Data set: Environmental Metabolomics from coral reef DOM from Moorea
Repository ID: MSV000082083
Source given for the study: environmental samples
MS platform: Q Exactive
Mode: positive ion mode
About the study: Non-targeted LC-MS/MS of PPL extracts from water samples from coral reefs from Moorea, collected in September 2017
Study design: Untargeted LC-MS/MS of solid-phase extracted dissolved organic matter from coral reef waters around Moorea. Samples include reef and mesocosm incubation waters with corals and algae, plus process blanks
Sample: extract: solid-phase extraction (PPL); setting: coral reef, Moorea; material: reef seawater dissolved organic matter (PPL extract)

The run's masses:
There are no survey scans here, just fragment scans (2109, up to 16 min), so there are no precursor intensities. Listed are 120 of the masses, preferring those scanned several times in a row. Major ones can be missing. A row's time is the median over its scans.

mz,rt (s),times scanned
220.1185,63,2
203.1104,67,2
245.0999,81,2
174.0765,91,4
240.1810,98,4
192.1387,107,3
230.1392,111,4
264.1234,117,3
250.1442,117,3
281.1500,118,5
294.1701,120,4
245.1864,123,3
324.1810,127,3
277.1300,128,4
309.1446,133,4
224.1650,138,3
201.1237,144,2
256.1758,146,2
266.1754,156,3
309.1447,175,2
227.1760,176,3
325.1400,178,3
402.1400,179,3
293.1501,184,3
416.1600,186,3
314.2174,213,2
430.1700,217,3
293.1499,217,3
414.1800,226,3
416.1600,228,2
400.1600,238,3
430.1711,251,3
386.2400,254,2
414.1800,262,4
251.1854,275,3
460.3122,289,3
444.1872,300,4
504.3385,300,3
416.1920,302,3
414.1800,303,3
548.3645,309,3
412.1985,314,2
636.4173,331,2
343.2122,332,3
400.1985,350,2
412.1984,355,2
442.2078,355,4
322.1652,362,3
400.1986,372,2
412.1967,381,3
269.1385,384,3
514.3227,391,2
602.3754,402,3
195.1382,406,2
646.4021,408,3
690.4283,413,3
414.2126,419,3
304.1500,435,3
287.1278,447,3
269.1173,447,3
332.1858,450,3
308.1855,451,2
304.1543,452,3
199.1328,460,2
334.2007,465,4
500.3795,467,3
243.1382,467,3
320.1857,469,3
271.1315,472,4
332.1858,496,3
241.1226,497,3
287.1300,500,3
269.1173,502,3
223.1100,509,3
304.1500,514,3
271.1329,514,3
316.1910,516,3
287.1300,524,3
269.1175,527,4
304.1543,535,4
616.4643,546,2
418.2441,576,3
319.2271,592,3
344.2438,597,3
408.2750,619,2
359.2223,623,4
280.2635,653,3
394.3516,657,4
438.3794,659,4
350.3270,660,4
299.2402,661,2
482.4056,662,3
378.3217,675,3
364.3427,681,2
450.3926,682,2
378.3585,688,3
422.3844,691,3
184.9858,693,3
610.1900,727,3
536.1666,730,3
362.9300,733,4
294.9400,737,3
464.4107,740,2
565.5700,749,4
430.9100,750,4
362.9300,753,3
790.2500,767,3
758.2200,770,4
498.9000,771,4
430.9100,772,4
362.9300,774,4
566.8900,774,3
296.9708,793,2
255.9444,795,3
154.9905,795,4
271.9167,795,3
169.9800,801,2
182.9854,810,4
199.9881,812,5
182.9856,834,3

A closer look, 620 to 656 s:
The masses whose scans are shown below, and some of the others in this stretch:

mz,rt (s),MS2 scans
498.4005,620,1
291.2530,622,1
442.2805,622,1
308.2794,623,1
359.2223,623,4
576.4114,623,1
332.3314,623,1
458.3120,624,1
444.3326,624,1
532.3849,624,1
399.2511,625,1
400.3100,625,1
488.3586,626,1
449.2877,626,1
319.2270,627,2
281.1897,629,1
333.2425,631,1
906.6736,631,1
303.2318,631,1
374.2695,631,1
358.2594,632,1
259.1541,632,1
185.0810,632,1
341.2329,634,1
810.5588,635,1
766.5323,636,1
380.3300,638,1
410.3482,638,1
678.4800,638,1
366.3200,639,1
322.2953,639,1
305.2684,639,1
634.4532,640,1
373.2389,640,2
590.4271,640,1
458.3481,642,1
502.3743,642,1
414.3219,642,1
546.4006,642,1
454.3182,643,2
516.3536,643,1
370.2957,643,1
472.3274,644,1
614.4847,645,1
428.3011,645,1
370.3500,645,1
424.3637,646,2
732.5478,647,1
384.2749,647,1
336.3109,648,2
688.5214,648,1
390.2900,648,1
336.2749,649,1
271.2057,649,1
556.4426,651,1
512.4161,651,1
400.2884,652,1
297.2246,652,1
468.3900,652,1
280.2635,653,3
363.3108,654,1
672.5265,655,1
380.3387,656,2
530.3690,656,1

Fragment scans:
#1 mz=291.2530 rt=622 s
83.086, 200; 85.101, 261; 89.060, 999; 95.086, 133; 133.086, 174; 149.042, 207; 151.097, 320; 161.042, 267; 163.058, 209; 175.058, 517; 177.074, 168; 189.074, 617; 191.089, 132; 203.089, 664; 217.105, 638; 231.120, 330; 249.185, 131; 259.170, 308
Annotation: Tentatively 2-[2-(2-decoxyethoxy)ethoxy]ethanol, CCCCCCCCCCOCCOCCOCCO or a related isomer (C16H34O4, [M+H]+).

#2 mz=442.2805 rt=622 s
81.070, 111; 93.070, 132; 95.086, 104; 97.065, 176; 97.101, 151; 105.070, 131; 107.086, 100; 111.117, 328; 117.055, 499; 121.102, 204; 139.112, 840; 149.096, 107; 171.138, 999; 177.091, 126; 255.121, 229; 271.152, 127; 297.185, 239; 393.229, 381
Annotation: C23H40NO7+; most likely C23H36O7 as [M+NH4]+. No structure assigned.
Fragment ions:
- m/z 393.229 C22H33O6+
- m/z 297.185 C20H25O2+
- m/z 177.091 C11H13O2+
- m/z 171.138 C10H19O2+
- m/z 149.096 C10H13O+
- m/z 139.112 C9H15O+
- m/z 121.102 C9H13+
- m/z 117.055 C5H9O3+
- m/z 111.117 C8H15+
- m/z 107.086 C8H11+
- m/z 105.070 C8H9+
- m/z 97.101 C7H13+
- m/z 97.065 C6H9O+
- m/z 95.086 C7H11+
- m/z 93.070 C7H9+
- m/z 81.070 C6H9+

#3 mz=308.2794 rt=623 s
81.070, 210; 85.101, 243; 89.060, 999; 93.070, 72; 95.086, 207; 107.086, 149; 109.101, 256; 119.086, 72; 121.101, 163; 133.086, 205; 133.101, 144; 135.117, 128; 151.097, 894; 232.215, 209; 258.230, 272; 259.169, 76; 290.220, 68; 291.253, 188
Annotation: Elutes with scan 1, and together they fit one molecule, C16H34O4, as [M+H]+ there and [M+NH4]+ here. That would make the ion C16H38NO4+.
Fragment ions:
- m/z 291.253 C16H35O4+ (loss of NH3)
- m/z 151.097 C6H15O4+ (loss of C10H23N)
- m/z 135.117 C10H15+
- m/z 133.101 C10H13+
- m/z 121.101 C9H13+
- m/z 119.086 C9H11+
- m/z 109.101 C8H13+
- m/z 107.086 C8H11+
- m/z 95.086 C7H11+
- m/z 93.070 C7H9+
- m/z 85.101 C6H13+
- m/z 81.070 C6H9+
Possible structures for C16H34O4 [M+NH4]+ (probability):
- 2-[2-(2-decoxyethoxy)ethoxy]ethanol, CCCCCCCCCCOCCOCCOCCO (0.40)
- 2-[2-[2-(8-methylnonoxy)ethoxy]ethoxy]ethanol, CC(C)CCCCCCCOCCOCCOCCO (0.08)
- not listed (0.52)

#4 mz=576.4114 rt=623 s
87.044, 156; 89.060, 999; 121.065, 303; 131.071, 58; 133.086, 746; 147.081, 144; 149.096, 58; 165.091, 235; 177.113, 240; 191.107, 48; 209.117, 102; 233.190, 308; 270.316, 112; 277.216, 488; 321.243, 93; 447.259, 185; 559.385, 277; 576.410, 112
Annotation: Tentatively Anapoe-X-114, CC(C)(C)CC(C)(C)c1ccc(OCCOCCOCCOCCOCCOCCOCCOCCO)cc1 (C30H54O9, [M+NH4]+).
Fragment ions:
- m/z 576.410 precursor
- m/z 559.385 C30H55O9+ (loss of NH3)
- m/z 447.259 C22H39O9+ (loss of C8H19N)
- m/z 277.216 C18H29O2+
- m/z 270.316 C18H40N+
- m/z 233.190 C16H25O+
- m/z 209.117 C12H17O3+
- m/z 191.107 C12H15O2+
- m/z 177.113 C8H17O4+
- m/z 165.091 C10H13O2+
- m/z 149.096 C10H13O+
- m/z 147.081 C10H11O+
- m/z 133.086 C6H13O3+
- m/z 131.071 C6H11O3+
- m/z 121.065 C8H9O+
- m/z 89.060 C4H9O2+
- m/z 87.044 C4H7O2+
Possible structures for C30H54O9 [M+NH4]+ (probability):
- Anapoe-X-114, CC(C)(C)CC(C)(C)c1ccc(OCCOCCOCCOCCOCCOCCOCCOCCO)cc1 (0.53)
- CCCCCCCCc1ccc(OCCOCCOCCOCCOCCOCCOCCOCCO)cc1 (0.11)
- not listed (0.36)

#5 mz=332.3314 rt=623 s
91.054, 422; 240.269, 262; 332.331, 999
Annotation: [M]+ of C23H42N: Benzyl-dimethyl-tetradecylammonium, CCCCCCCCCCCCCC[N+](C)(C)Cc1ccccc1, or an isomer much like it. Likely class: Benzene and substituted derivatives.
Fragment ions:
- m/z 332.331 precursor
- m/z 240.269 C16H34N+ (loss of C7H8)
- m/z 91.054 C7H7+

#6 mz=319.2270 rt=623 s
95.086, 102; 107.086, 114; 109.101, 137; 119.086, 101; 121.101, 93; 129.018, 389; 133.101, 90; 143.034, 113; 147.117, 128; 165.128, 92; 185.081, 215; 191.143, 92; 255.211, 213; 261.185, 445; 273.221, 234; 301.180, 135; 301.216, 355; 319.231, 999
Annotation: Precursor loses H2O to 301.216, CH2O2 to 273.221, CH2O2 + H2O to 255.211. By mass alone: 165.128 C11H17O+, 147.117 C11H15+, 133.101 C10H13+, 121.101 C9H13+, 119.086 C9H11+, 109.101 C8H13+, 107.086 C8H11+, 95.086 C7H11+.

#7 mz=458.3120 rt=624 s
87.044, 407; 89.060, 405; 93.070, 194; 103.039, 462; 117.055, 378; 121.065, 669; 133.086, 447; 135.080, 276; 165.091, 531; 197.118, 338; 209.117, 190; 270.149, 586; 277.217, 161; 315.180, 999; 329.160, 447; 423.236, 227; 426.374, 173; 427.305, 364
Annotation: Tentative composition C24H44NO7+.
Fragment ions:
- m/z 329.160 C16H25O7+ (loss of C8H19N)
- m/z 315.180 C16H27O6+ (loss of C8H17NO)
- m/z 277.217 C18H29O2+ (loss of C6H15NO5)
- m/z 209.117 C12H17O3+
- m/z 197.118 C11H17O3+
- m/z 165.091 C10H13O2+
- m/z 135.080 C9H11O+
- m/z 121.065 C8H9O+
- m/z 117.055 C5H9O3+
- m/z 103.039 C4H7O3+
- m/z 93.070 C7H9+
- m/z 87.044 C4H7O2+

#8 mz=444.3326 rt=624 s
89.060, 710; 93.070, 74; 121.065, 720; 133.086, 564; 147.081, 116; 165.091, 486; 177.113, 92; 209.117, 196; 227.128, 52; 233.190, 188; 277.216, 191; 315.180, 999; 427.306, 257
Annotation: [M+NH4]+ of C24H42O6, probably CC(C)(C)CC(C)(C)c1ccc(OCCOCCOCCOCCOCCO)cc1. Likely class: Benzene and substituted derivatives.
Fragment ions:
- m/z 427.306 C24H43O6+ (loss of NH3)
- m/z 315.180 C16H27O6+ from *c1ccc(OCCOCCOCCOCCOCCO)cc1
- m/z 233.190 C16H25O+ from *CCOc1ccc(C(C)(C)CC(C)(C)C)cc1
- m/z 227.128 C12H19O4+
- m/z 209.117 C12H17O3+
- m/z 165.091 C10H13O2+
- m/z 147.081 C10H11O+
- m/z 121.065 C8H9O+
- m/z 93.070 C7H9+
Possible structures for C24H42O6 [M+NH4]+ (probability):
- CC(C)(C)CC(C)(C)c1ccc(OCCOCCOCCOCCOCCO)cc1 (0.77)
- not listed (0.23)

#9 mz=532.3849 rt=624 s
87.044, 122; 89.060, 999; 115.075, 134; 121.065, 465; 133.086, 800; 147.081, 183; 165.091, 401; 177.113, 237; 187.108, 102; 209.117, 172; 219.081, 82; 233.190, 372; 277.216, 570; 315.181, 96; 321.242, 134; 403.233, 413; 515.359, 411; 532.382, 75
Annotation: [M+NH4]+ of C28H50O8, probably CC(C)(C)CC(C)(C)c1ccc(OCCOCCOCCOCCOCCOCCOCCO)cc1.
Fragment ions:
- m/z 532.382 precursor
- m/z 515.359 C28H51O8+ (loss of NH3)
- m/z 403.233 C20H35O8+ from *c1ccc(OCCOCCOCCOCCOCCOCCOCCO)cc1
- m/z 315.181 C16H27O6+
- m/z 277.216 C18H29O2+ from *CCOCCOc1ccc(C(C)(C)CC(C)(C)C)cc1
- m/z 233.190 C16H25O+ from *CCOc1ccc(C(C)(C)CC(C)(C)C)cc1
- m/z 219.081 C16H11O+
- m/z 209.117 C12H17O3+
- m/z 165.091 C10H13O2+
- m/z 147.081 C10H11O+
- m/z 121.065 C8H9O+
- m/z 115.075 C6H11O2+
- m/z 87.044 C4H7O2+
Possible structures for C28H50O8 [M+NH4]+ (probability):
- CC(C)(C)CC(C)(C)c1ccc(OCCOCCOCCOCCOCCOCCOCCO)cc1 (0.74)
- not listed (0.26)

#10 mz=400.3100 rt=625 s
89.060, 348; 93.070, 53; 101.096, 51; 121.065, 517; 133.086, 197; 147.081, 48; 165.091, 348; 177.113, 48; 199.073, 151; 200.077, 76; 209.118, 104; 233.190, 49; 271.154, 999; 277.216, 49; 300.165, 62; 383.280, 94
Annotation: By mass alone: 165.091 C10H13O2+, 133.086 C6H13O3+, 121.065 C8H9O+, 101.096 C6H13O+, 93.070 C7H9+, 89.060 C4H9O2+.

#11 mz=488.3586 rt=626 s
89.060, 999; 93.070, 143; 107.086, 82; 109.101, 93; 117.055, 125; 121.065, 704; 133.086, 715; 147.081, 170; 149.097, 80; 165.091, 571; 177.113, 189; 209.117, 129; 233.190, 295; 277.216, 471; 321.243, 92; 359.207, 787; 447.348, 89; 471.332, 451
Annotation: [M+NH4]+ of C26H46O7, probably CC(C)(C)CC(C)(C)c1ccc(OCCOCCOCCOCCOCCOCCO)cc1. Likely class: Benzene and substituted derivatives.
Fragment ions:
- m/z 471.332 C26H47O7+ (loss of NH3)
- m/z 359.207 C18H31O7+ from *c1ccc(OCCOCCOCCOCCOCCOCCO)cc1
- m/z 233.190 C16H25O+ from *CCOc1ccc(C(C)(C)CC(C)(C)C)cc1
- m/z 209.117 C12H17O3+
- m/z 165.091 C10H13O2+
- m/z 149.097 C10H13O+
- m/z 147.081 C10H11O+
- m/z 121.065 C8H9O+
- m/z 117.055 C5H9O3+
- m/z 109.101 C8H13+
- m/z 107.086 C8H11+
- m/z 93.070 C7H9+
Possible structures for C26H46O7 [M+NH4]+ (probability):
- CC(C)(C)CC(C)(C)c1ccc(OCCOCCOCCOCCOCCOCCO)cc1 (0.76)
- not listed (0.24)

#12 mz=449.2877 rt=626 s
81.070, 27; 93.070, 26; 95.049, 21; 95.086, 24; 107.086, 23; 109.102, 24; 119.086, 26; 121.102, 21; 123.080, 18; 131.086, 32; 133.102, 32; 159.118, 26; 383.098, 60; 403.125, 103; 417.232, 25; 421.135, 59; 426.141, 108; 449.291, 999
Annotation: Elutes with scan 8, and together they fit one molecule, C24H42O6, as [M+NH4]+ there and [M+Na]+ here. From this scan alone: By mass alone: 133.102 C10H13+, 131.086 C10H11+, 123.080 C8H11O+, 121.102 C9H13+, 109.102 C8H13+, 107.086 C8H11+, 95.086 C7H11+, 95.049 C6H7O+, 93.070 C7H9+, 81.070 C6H9+.

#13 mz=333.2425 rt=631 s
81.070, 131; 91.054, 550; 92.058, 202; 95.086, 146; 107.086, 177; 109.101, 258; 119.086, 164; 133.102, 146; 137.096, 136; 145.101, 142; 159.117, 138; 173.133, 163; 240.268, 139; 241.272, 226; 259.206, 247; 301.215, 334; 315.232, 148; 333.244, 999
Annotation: The ion is C21H33O3+.
Fragment ions:
- m/z 333.244 precursor
- m/z 315.232 C21H31O2+ (loss of H2O)
- m/z 259.206 C18H27O+ (loss of C3H6O2)
- m/z 173.133 C13H17+ (loss of C8H16O3)
- m/z 159.117 C12H15+ (loss of C9H18O3)
- m/z 145.101 C11H13+ (loss of C10H20O3)
- m/z 137.096 C9H13O+ (loss of C12H20O2)
- m/z 133.102 C10H13+
- m/z 119.086 C9H11+
- m/z 109.101 C8H13+
- m/z 107.086 C8H11+
- m/z 95.086 C7H11+
- m/z 91.054 C7H7+
- m/z 81.070 C6H9+

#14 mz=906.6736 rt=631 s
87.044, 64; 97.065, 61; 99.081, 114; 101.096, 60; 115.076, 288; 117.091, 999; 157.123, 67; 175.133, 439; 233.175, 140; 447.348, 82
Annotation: [M+NH4]+ of C45H92O16, probably CC(O)COC(C)COC(C)COC(C)COC(C)COC(C)COC(C)COC(C)COC(C)COC(C)COC(C)COC(C)COC(C)COC(C)COC(C)CO. Likely class: Organooxygen compounds.
Fragment ions:
- m/z 447.348 C28H47O4+
- m/z 233.175 C12H25O4+
- m/z 175.133 C9H19O3+
- m/z 157.123 C9H17O2+
- m/z 117.091 C6H13O2+
- m/z 115.076 C6H11O2+
- m/z 101.096 C6H13O+
- m/z 99.081 C6H11O+
- m/z 97.065 C6H9O+
- m/z 87.044 C4H7O2+
Possible structures for C45H92O16 [M+NH4]+ (probability):
- CC(O)COC(C)COC(C)COC(C)COC(C)COC(C)COC(C)COC(C)COC(C)COC(C)COC(C)COC(C)COC(C)COC(C)COC(C)CO (0.77)
- not listed (0.23)

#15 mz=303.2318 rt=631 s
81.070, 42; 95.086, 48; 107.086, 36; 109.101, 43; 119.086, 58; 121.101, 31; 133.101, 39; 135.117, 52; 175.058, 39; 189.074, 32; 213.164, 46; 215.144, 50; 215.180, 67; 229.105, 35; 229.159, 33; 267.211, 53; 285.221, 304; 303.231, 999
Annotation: The ion is C20H31O2+.
Fragment ions:
- m/z 303.231 precursor
- m/z 285.221 C20H29O+ (loss of H2O)
- m/z 267.211 C20H27+ (loss of 2 H2O)
- m/z 229.159 C16H21O+ (loss of C4H10O)
- m/z 215.180 C16H23+ (loss of C4H8O2)
- m/z 215.144 C15H19O+ (loss of C5H12O)
- m/z 213.164 C16H21+ (loss of C4H10O2)
- m/z 135.117 C10H15+ (loss of C10H16O2)
- m/z 133.101 C10H13+ (loss of C10H18O2)
- m/z 121.101 C9H13+ (loss of C11H18O2)
- m/z 119.086 C9H11+ (loss of C11H20O2)
- m/z 109.101 C8H13+ (loss of C12H18O2)
- m/z 107.086 C8H11+ (loss of C12H20O2)
- m/z 95.086 C7H11+
- m/z 81.070 C6H9+
Possible structures for C20H30O2 [M+H]+ (probability):
- Norethandrolone, CCC1(O)CCC2C3CCC4=CC(=O)CCC4C3CCC21C (0.12)
- not listed (0.88)

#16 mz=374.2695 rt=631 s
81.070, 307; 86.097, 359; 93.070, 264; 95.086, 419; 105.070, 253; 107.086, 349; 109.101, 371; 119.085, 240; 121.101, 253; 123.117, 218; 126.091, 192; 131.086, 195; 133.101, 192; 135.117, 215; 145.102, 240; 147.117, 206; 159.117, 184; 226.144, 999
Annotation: C23H36NO3+; most likely C23H35NO3 as [M+H]+. No structure assigned.
Fragment ions:
- m/z 226.144 C12H20NO3+ (loss of C11H16)
- m/z 159.117 C12H15+
- m/z 147.117 C11H15+
- m/z 145.102 C11H13+
- m/z 135.117 C10H15+
- m/z 133.101 C10H13+
- m/z 131.086 C10H11+
- m/z 126.091 C7H12NO+
- m/z 123.117 C9H15+
- m/z 121.101 C9H13+
- m/z 119.085 C9H11+
- m/z 109.101 C8H13+
- m/z 107.086 C8H11+
- m/z 105.070 C8H9+
- m/z 95.086 C7H11+
- m/z 93.070 C7H9+
- m/z 86.097 C5H12N+
- m/z 81.070 C6H9+

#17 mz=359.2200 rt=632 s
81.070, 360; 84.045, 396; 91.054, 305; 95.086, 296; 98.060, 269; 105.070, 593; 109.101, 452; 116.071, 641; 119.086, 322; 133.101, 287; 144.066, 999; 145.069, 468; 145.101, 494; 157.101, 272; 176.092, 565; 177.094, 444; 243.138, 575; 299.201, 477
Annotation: C20H32NaO4+; most likely C20H32O4 as [M+Na]+. No structure assigned.
Fragment ions:
- m/z 299.201 C20H27O2+
- m/z 157.101 C12H13+
- m/z 145.101 C11H13+
- m/z 133.101 C10H13+
- m/z 119.086 C9H11+
- m/z 109.101 C8H13+
- m/z 105.070 C8H9+
- m/z 95.086 C7H11+
- m/z 91.054 C7H7+
- m/z 81.070 C6H9+

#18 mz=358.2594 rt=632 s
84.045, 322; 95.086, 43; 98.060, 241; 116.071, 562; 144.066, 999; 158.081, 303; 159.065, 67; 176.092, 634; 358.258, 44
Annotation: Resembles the [M+H]+ spectrum of aminoadipic-acid-C12:0 (CCCCCCCCCCCC(=O)NC(CCCC(=O)O)C(=O)O, m/z 344.2431); the precursor differs by +CH2. So [M+H]+ of C19H35NO5. Likely change: one more CH2 (methylated form or homolog).
Fragment ions:
- m/z 358.258 precursor
- m/z 176.092 C7H14NO4+ (loss of C12H22O)
- m/z 159.065 C7H11O4+ (loss of C12H25NO)
- m/z 158.081 C7H12NO3+
- m/z 144.066 C6H10NO3+
- m/z 116.071 C5H10NO2+
- m/z 98.060 C5H8NO+
- m/z 95.086 C7H11+
- m/z 84.045 C4H6NO+

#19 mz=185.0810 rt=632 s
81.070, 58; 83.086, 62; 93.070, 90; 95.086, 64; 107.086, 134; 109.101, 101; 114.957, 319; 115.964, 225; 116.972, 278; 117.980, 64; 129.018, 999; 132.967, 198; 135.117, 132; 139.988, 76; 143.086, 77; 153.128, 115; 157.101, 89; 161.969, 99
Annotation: The ion is C9H13O4+. This scan alone may not settle the call.

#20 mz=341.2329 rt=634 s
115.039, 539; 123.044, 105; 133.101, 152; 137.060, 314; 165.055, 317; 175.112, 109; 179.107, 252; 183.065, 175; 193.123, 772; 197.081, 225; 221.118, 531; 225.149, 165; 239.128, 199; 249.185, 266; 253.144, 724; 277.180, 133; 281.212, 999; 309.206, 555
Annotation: C19H33O5+; most likely C19H32O5 as [M+H]+. No structure assigned.
Fragment ions:
- m/z 309.206 C18H29O4+ (loss of CH4O)
- m/z 281.212 C17H29O3+ (loss of C2H4O2)
- m/z 277.180 C17H25O3+
- m/z 253.144 C14H21O4+ (loss of C5H12O)
- m/z 249.185 C16H25O2+ (loss of C3H8O3)
- m/z 239.128 C13H19O4+ (loss of C6H14O)
- m/z 225.149 C13H21O3+ (loss of C6H12O2)
- m/z 197.081 C10H13O4+ (loss of C9H20O)
- m/z 193.123 C12H17O2+ (loss of C7H16O3)
- m/z 183.065 C9H11O4+ (loss of C10H22O)
- m/z 179.107 C11H15O2+ (loss of C8H18O3)
- m/z 175.112 C12H15O+
- m/z 165.055 C9H9O3+
- m/z 137.060 C8H9O2+
- m/z 133.101 C10H13+
- m/z 123.044 C7H7O2+
- m/z 115.039 C5H7O3+

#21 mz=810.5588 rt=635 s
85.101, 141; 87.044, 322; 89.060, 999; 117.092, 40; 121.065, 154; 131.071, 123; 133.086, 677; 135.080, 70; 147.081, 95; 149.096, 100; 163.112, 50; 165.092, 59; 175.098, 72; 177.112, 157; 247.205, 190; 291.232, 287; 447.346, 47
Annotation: Tentatively CCCCCCCCCc1ccc(OCCOCCOCCOCCOCCOCCOCCOCCOCCOCCOCCOCCOCCO)cc1 or a related isomer (C41H76O14, [M+NH4]+). Likely class: Phenol ethers.
Fragment ions:
- m/z 291.232 C19H31O2+
- m/z 247.205 C17H27O+
- m/z 177.112 C8H17O4+
- m/z 165.092 C10H13O2+
- m/z 163.112 C11H15O+
- m/z 149.096 C10H13O+
- m/z 147.081 C10H11O+
- m/z 135.080 C9H11O+
- m/z 133.086 C6H13O3+
- m/z 131.071 C6H11O3+
- m/z 121.065 C8H9O+
- m/z 117.092 C6H13O2+
- m/z 89.060 C4H9O2+
- m/z 87.044 C4H7O2+
- m/z 85.101 C6H13+
Possible structures for C41H76O14 [M+NH4]+ (probability):
- CCCCCCCCCc1ccc(OCCOCCOCCOCCOCCOCCOCCOCCOCCOCCOCCOCCOCCO)cc1 (0.23)
- CCCCCCC(C)(C)c1ccc(OCCOCCOCCOCCOCCOCCOCCOCCOCCOCCOCCOCCOCCO)cc1 (0.05)
- CCC(C)CCC(CC)c1ccc(OCCOCCOCCOCCOCCOCCOCCOCCOCCOCCOCCOCCOCCO)cc1 (0.05)
- CCCCCC(C)(CC)c1ccc(OCCOCCOCCOCCOCCOCCOCCOCCOCCOCCOCCOCCOCCO)cc1 (0.03)
- not listed (0.64)

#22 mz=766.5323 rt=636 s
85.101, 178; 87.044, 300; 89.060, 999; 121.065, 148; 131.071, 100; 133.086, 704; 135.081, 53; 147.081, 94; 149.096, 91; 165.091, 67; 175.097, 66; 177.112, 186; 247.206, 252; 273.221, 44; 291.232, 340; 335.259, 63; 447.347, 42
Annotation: Tentatively CCCCCCCCCc1ccc(OCCOCCOCCOCCOCCOCCOCCOCCOCCOCCOCCOCCO)cc1 or a related isomer (C39H72O13, [M+NH4]+).
Fragment ions:
- m/z 335.259 C21H35O3+
- m/z 291.232 C19H31O2+
- m/z 273.221 C19H29O+
- m/z 247.206 C17H27O+
- m/z 177.112 C8H17O4+
- m/z 175.097 C8H15O4+
- m/z 165.091 C10H13O2+
- m/z 149.096 C10H13O+
- m/z 147.081 C10H11O+
- m/z 135.081 C9H11O+
- m/z 133.086 C6H13O3+
- m/z 131.071 C6H11O3+
- m/z 121.065 C8H9O+
- m/z 89.060 C4H9O2+
- m/z 87.044 C4H7O2+
- m/z 85.101 C6H13+
Possible structures for C39H72O13 [M+NH4]+ (probability):
- CCCCCCCCCc1ccc(OCCOCCOCCOCCOCCOCCOCCOCCOCCOCCOCCOCCO)cc1 (0.33)
- CCCCCCC(C)(C)c1ccc(OCCOCCOCCOCCOCCOCCOCCOCCOCCOCCOCCOCCO)cc1 (0.04)
- not listed (0.63)

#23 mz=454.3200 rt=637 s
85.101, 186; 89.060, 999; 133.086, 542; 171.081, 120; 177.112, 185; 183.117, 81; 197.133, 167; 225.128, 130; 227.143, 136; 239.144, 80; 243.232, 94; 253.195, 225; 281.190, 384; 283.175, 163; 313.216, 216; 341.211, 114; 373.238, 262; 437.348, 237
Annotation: By mass alone: 133.086 C6H13O3+, 89.060 C4H9O2+, 85.101 C6H13+.

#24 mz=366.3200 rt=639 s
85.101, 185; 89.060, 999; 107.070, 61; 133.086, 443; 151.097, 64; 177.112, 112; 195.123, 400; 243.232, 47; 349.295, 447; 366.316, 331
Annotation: C19H44NO5+; most likely C19H40O5 as [M+NH4]+. No structure assigned. Likely class: Organooxygen compounds.
Fragment ions:
- m/z 349.295 C19H41O5+ (loss of NH3)
- m/z 195.123 C8H19O5+ (loss of C11H25N)
- m/z 151.097 C6H15O4+
- m/z 107.070 C4H11O3+
- m/z 85.101 C6H13+
Possible structures for C19H40O5 [M+NH4]+ (probability):
- 2-[2-[2-(2-undecoxyethoxy)ethoxy]ethoxy]ethanol, CCCCCCCCCCCOCCOCCOCCOCCO (0.49)
- not listed (0.51)

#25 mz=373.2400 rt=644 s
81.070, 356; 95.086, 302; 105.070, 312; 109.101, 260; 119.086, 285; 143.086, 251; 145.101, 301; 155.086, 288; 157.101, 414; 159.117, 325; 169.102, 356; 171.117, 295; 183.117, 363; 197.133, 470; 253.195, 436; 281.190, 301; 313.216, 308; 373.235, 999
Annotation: By mass alone: 171.117 C13H15+, 169.102 C13H13+, 159.117 C12H15+, 157.101 C12H13+, 155.086 C12H11+, 145.101 C11H13+, 143.086 C11H11+, 119.086 C9H11+, 109.101 C8H13+, 105.070 C8H9+, 95.086 C7H11+, 81.070 C6H9+.

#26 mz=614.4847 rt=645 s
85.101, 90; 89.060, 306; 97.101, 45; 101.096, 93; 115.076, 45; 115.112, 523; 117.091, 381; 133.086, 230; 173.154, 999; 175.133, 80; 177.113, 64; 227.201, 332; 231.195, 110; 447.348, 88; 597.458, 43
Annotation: C31H68NO10+; most likely C31H64O10 as [M+NH4]+. No structure assigned. Likely class: Organooxygen compounds.
Fragment ions:
- m/z 597.458 C31H65O10+ (loss of NH3)
- m/z 231.195 C13H27O3+
- m/z 227.201 C14H27O2+
- m/z 177.113 C8H17O4+
- m/z 175.133 C9H19O3+
- m/z 173.154 C10H21O2+
- m/z 133.086 C6H13O3+
- m/z 117.091 C6H13O2+
- m/z 115.112 C7H15O+
- m/z 115.076 C6H11O2+
- m/z 101.096 C6H13O+
- m/z 97.101 C7H13+
- m/z 89.060 C4H9O2+
- m/z 85.101 C6H13+
Possible structures for C31H64O10 [M+NH4]+ (probability):
- CCCCOCC(C)OCC(C)OCC(C)OCC(C)OCC(C)OCC(C)OCC(C)OCC(C)OCC(C)O (0.43)
- CCCCOC(C)COC(C)COC(C)COC(C)COC(C)COC(C)COC(C)COC(C)COC(C)CO (0.14)
- not listed (0.43)

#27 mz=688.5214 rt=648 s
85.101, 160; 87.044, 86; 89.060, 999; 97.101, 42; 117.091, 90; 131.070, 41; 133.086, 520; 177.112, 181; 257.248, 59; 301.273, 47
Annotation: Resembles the [M+NH4]+ spectrum of Polidocanol (CCCCCCCCCCCCOCCOCCOCCOCCOCCOCCOCCOCCOCCO, m/z 600.4681); the precursor differs by +C4H8O2. Formula C34H70O12, [M+NH4]+. The formula is firmer than the structure.
Fragment ions:
- m/z 301.273 C18H37O3+
- m/z 257.248 C16H33O2+
- m/z 177.112 C8H17O4+
- m/z 133.086 C6H13O3+
- m/z 131.070 C6H11O3+
- m/z 117.091 C6H13O2+
- m/z 97.101 C7H13+
- m/z 89.060 C4H9O2+
- m/z 87.044 C4H7O2+
- m/z 85.101 C6H13+

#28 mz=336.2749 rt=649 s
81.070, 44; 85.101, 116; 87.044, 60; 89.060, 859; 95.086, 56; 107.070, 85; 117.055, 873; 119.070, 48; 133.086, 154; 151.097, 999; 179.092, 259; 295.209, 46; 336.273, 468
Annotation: C17H38NO5+; most likely C17H34O5 as [M+NH4]+. No structure assigned.
Fragment ions:
- m/z 336.273 precursor
- m/z 179.092 C7H15O5+ (loss of C10H23N)
- m/z 151.097 C6H15O4+ (loss of C11H23NO)
- m/z 119.070 C5H11O3+
- m/z 117.055 C5H9O3+
- m/z 107.070 C4H11O3+
- m/z 95.086 C7H11+
- m/z 87.044 C4H7O2+
- m/z 85.101 C6H13+
- m/z 81.070 C6H9+

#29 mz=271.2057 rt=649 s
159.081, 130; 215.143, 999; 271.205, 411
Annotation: The ion is C19H27O+.
Fragment ions:
- m/z 271.205 precursor
- m/z 215.143 C15H19O+ (loss of C4H8)
- m/z 159.081 C11H11O+ (loss of C8H16)

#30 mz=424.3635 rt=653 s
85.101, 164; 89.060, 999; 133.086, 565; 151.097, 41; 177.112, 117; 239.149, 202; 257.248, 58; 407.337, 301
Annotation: Likely Laureth-5, CCCCCCCCCCCCOCCOCCOCCOCCOCCO or a close isomer (C22H46O6, [M+NH4]+).
Fragment ions:
- m/z 407.337 C22H47O6+ (loss of NH3)
- m/z 239.149 C10H23O6+ (loss of C12H27N)
- m/z 151.097 C6H15O4+
- m/z 85.101 C6H13+

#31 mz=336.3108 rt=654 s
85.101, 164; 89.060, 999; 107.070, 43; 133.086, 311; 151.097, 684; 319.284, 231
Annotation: Likely Triethylene Glycol Monododecyl Ether, CCCCCCCCCCCCOCCOCCOCCO or a close isomer (C18H38O4, [M+NH4]+).
Fragment ions:
- m/z 319.284 C18H39O4+ (loss of NH3)
- m/z 151.097 C6H15O4+ (loss of C12H27N)
- m/z 107.070 C4H11O3+
- m/z 85.101 C6H13+

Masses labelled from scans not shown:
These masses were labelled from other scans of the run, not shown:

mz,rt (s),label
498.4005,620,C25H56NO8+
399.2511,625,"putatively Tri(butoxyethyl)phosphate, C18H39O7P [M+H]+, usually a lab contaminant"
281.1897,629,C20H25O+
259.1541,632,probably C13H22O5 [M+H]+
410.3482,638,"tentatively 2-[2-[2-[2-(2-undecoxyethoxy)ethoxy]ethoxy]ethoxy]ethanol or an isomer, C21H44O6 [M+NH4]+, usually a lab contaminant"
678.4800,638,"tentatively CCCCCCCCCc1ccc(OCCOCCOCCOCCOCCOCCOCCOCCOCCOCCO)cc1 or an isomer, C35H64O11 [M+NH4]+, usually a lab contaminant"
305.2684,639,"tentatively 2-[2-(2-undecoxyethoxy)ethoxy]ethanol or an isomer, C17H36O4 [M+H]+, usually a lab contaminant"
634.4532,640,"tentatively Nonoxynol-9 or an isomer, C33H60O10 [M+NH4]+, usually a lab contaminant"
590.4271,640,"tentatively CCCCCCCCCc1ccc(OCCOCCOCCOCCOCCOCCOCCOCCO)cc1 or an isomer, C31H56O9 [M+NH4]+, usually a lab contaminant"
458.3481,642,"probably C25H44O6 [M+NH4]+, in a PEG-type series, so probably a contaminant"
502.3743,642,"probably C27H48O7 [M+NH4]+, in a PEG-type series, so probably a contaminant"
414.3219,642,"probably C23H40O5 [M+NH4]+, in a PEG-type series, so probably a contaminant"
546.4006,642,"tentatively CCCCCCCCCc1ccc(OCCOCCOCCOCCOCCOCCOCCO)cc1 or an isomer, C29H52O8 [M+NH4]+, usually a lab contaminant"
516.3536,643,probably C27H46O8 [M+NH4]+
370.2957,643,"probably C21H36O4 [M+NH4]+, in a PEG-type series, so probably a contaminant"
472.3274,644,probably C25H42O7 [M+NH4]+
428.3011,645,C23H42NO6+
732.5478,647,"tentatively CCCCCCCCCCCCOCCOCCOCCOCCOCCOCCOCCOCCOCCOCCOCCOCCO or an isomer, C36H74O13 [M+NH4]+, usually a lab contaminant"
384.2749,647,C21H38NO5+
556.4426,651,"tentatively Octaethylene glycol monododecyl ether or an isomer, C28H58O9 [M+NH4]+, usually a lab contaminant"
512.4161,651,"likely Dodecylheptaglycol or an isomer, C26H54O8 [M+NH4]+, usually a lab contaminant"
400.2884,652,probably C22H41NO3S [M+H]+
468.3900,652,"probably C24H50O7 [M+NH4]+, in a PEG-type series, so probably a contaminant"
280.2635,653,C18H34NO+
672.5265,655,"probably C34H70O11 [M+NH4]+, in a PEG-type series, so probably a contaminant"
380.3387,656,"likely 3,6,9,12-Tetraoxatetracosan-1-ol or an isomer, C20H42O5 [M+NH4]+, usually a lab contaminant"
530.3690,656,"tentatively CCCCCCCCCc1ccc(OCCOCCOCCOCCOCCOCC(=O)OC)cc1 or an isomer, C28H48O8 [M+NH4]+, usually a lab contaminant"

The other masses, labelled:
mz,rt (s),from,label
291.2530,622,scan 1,"tentatively 2-[2-(2-decoxyethoxy)ethoxy]ethanol or an isomer, C16H34O4 [M+H]+, usually a lab contaminant"
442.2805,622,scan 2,probably C23H36O7 [M+NH4]+
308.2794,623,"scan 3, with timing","probably [M+NH4]+ of the molecule that gives 291.2530 (tentatively 2-[2-(2-decoxyethoxy)ethoxy]ethanol or an isomer), usually a lab contaminant"
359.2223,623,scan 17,probably C20H32O4 [M+Na]+
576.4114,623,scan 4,"tentatively Anapoe-X-114, C30H54O9 [M+NH4]+, usually a lab contaminant"
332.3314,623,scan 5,"Benzyl-dimethyl-tetradecylammonium or an isomer, C23H42N [M]+, usually a lab contaminant"
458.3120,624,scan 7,tentatively C24H44NO7+
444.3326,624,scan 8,"likely CC(C)(C)CC(C)(C)c1ccc(OCCOCCOCCOCCOCCO)cc1, C24H42O6 [M+NH4]+, usually a lab contaminant"
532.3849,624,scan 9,"likely CC(C)(C)CC(C)(C)c1ccc(OCCOCCOCCOCCOCCOCCOCCO)cc1, C28H50O8 [M+NH4]+, usually a lab contaminant"
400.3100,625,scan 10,unknown
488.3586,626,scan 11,"likely CC(C)(C)CC(C)(C)c1ccc(OCCOCCOCCOCCOCCOCCO)cc1, C26H46O7 [M+NH4]+, usually a lab contaminant"
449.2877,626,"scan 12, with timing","probably [M+Na]+ of the molecule that gives 444.3326 (likely CC(C)(C)CC(C)(C)c1ccc(OCCOCCOCCOCCOCCO)cc1), usually a lab contaminant"
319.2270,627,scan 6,unknown
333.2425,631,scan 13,C21H33O3+
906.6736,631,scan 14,"likely CC(O)COC(C)COC(C)COC(C)COC(C)COC(C)COC(C)COC(C)COC(C)COC(C)COC(C)COC(C)COC(C)COC(C)COC(C)CO, C45H92O16 [M+NH4]+, usually a lab contaminant"
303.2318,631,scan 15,C20H31O2+
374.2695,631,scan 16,probably C23H35NO3 [M+H]+
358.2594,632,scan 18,probably C19H35NO5 [M+H]+
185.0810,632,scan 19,probably C9H13O4+
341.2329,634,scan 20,probably C19H32O5 [M+H]+
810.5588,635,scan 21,"tentatively CCCCCCCCCc1ccc(OCCOCCOCCOCCOCCOCCOCCOCCOCCOCCOCCOCCOCCO)cc1 or an isomer, C41H76O14 [M+NH4]+, usually a lab contaminant"
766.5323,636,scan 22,"tentatively CCCCCCCCCc1ccc(OCCOCCOCCOCCOCCOCCOCCOCCOCCOCCOCCOCCO)cc1 or an isomer, C39H72O13 [M+NH4]+, usually a lab contaminant"
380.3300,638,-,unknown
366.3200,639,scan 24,probably C19H40O5 [M+NH4]+
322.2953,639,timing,"probably [M+NH4]+ of the molecule that gives 305.2684 (tentatively 2-[2-(2-undecoxyethoxy)ethoxy]ethanol or an isomer), usually a lab contaminant"
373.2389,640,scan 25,unknown
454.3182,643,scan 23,unknown
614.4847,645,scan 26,"probably C31H64O10 [M+NH4]+, in a PEG-type series, so probably a contaminant"
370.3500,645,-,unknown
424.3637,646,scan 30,"likely Laureth-5 or an isomer, C22H46O6 [M+NH4]+, usually a lab contaminant"
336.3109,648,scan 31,"likely Triethylene Glycol Monododecyl Ether or an isomer, C18H38O4 [M+NH4]+, usually a lab contaminant"
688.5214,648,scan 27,probably C34H70O12 [M+NH4]+
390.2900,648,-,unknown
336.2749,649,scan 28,probably C17H34O5 [M+NH4]+
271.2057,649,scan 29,C19H27O+
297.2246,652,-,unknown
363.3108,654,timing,"probably [M+H]+ of the molecule that gives 380.3387 (likely 3,6,9,12-Tetraoxatetracosan-1-ol or an isomer), usually a lab contaminant"

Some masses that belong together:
- At 622 s, 2 masses probably come from one molecule, tentatively 2-[2-(2-decoxyethoxy)ethoxy]ethanol or an isomer (C16H34O4), usually a lab contaminant: 291.2530 [M+H]+ and 308.2794 [M+NH4]+.
- At 624 s, 2 masses probably come from one molecule, likely CC(C)(C)CC(C)(C)c1ccc(OCCOCCOCCOCCOCCO)cc1 (C24H42O6), usually a lab contaminant: 444.3326 [M+NH4]+ and 449.2877 [M+Na]+.
- At 639 s, 2 masses probably come from one molecule, tentatively 2-[2-(2-undecoxyethoxy)ethoxy]ethanol or an isomer (C17H36O4), usually a lab contaminant: 305.2684 [M+H]+ and 322.2953 [M+NH4]+.
- At 656 s, 2 masses probably come from one molecule, likely 3,6,9,12-Tetraoxatetracosan-1-ol or an isomer (C20H42O5), usually a lab contaminant: 380.3387 [M+NH4]+ and 363.3108 [M+H]+.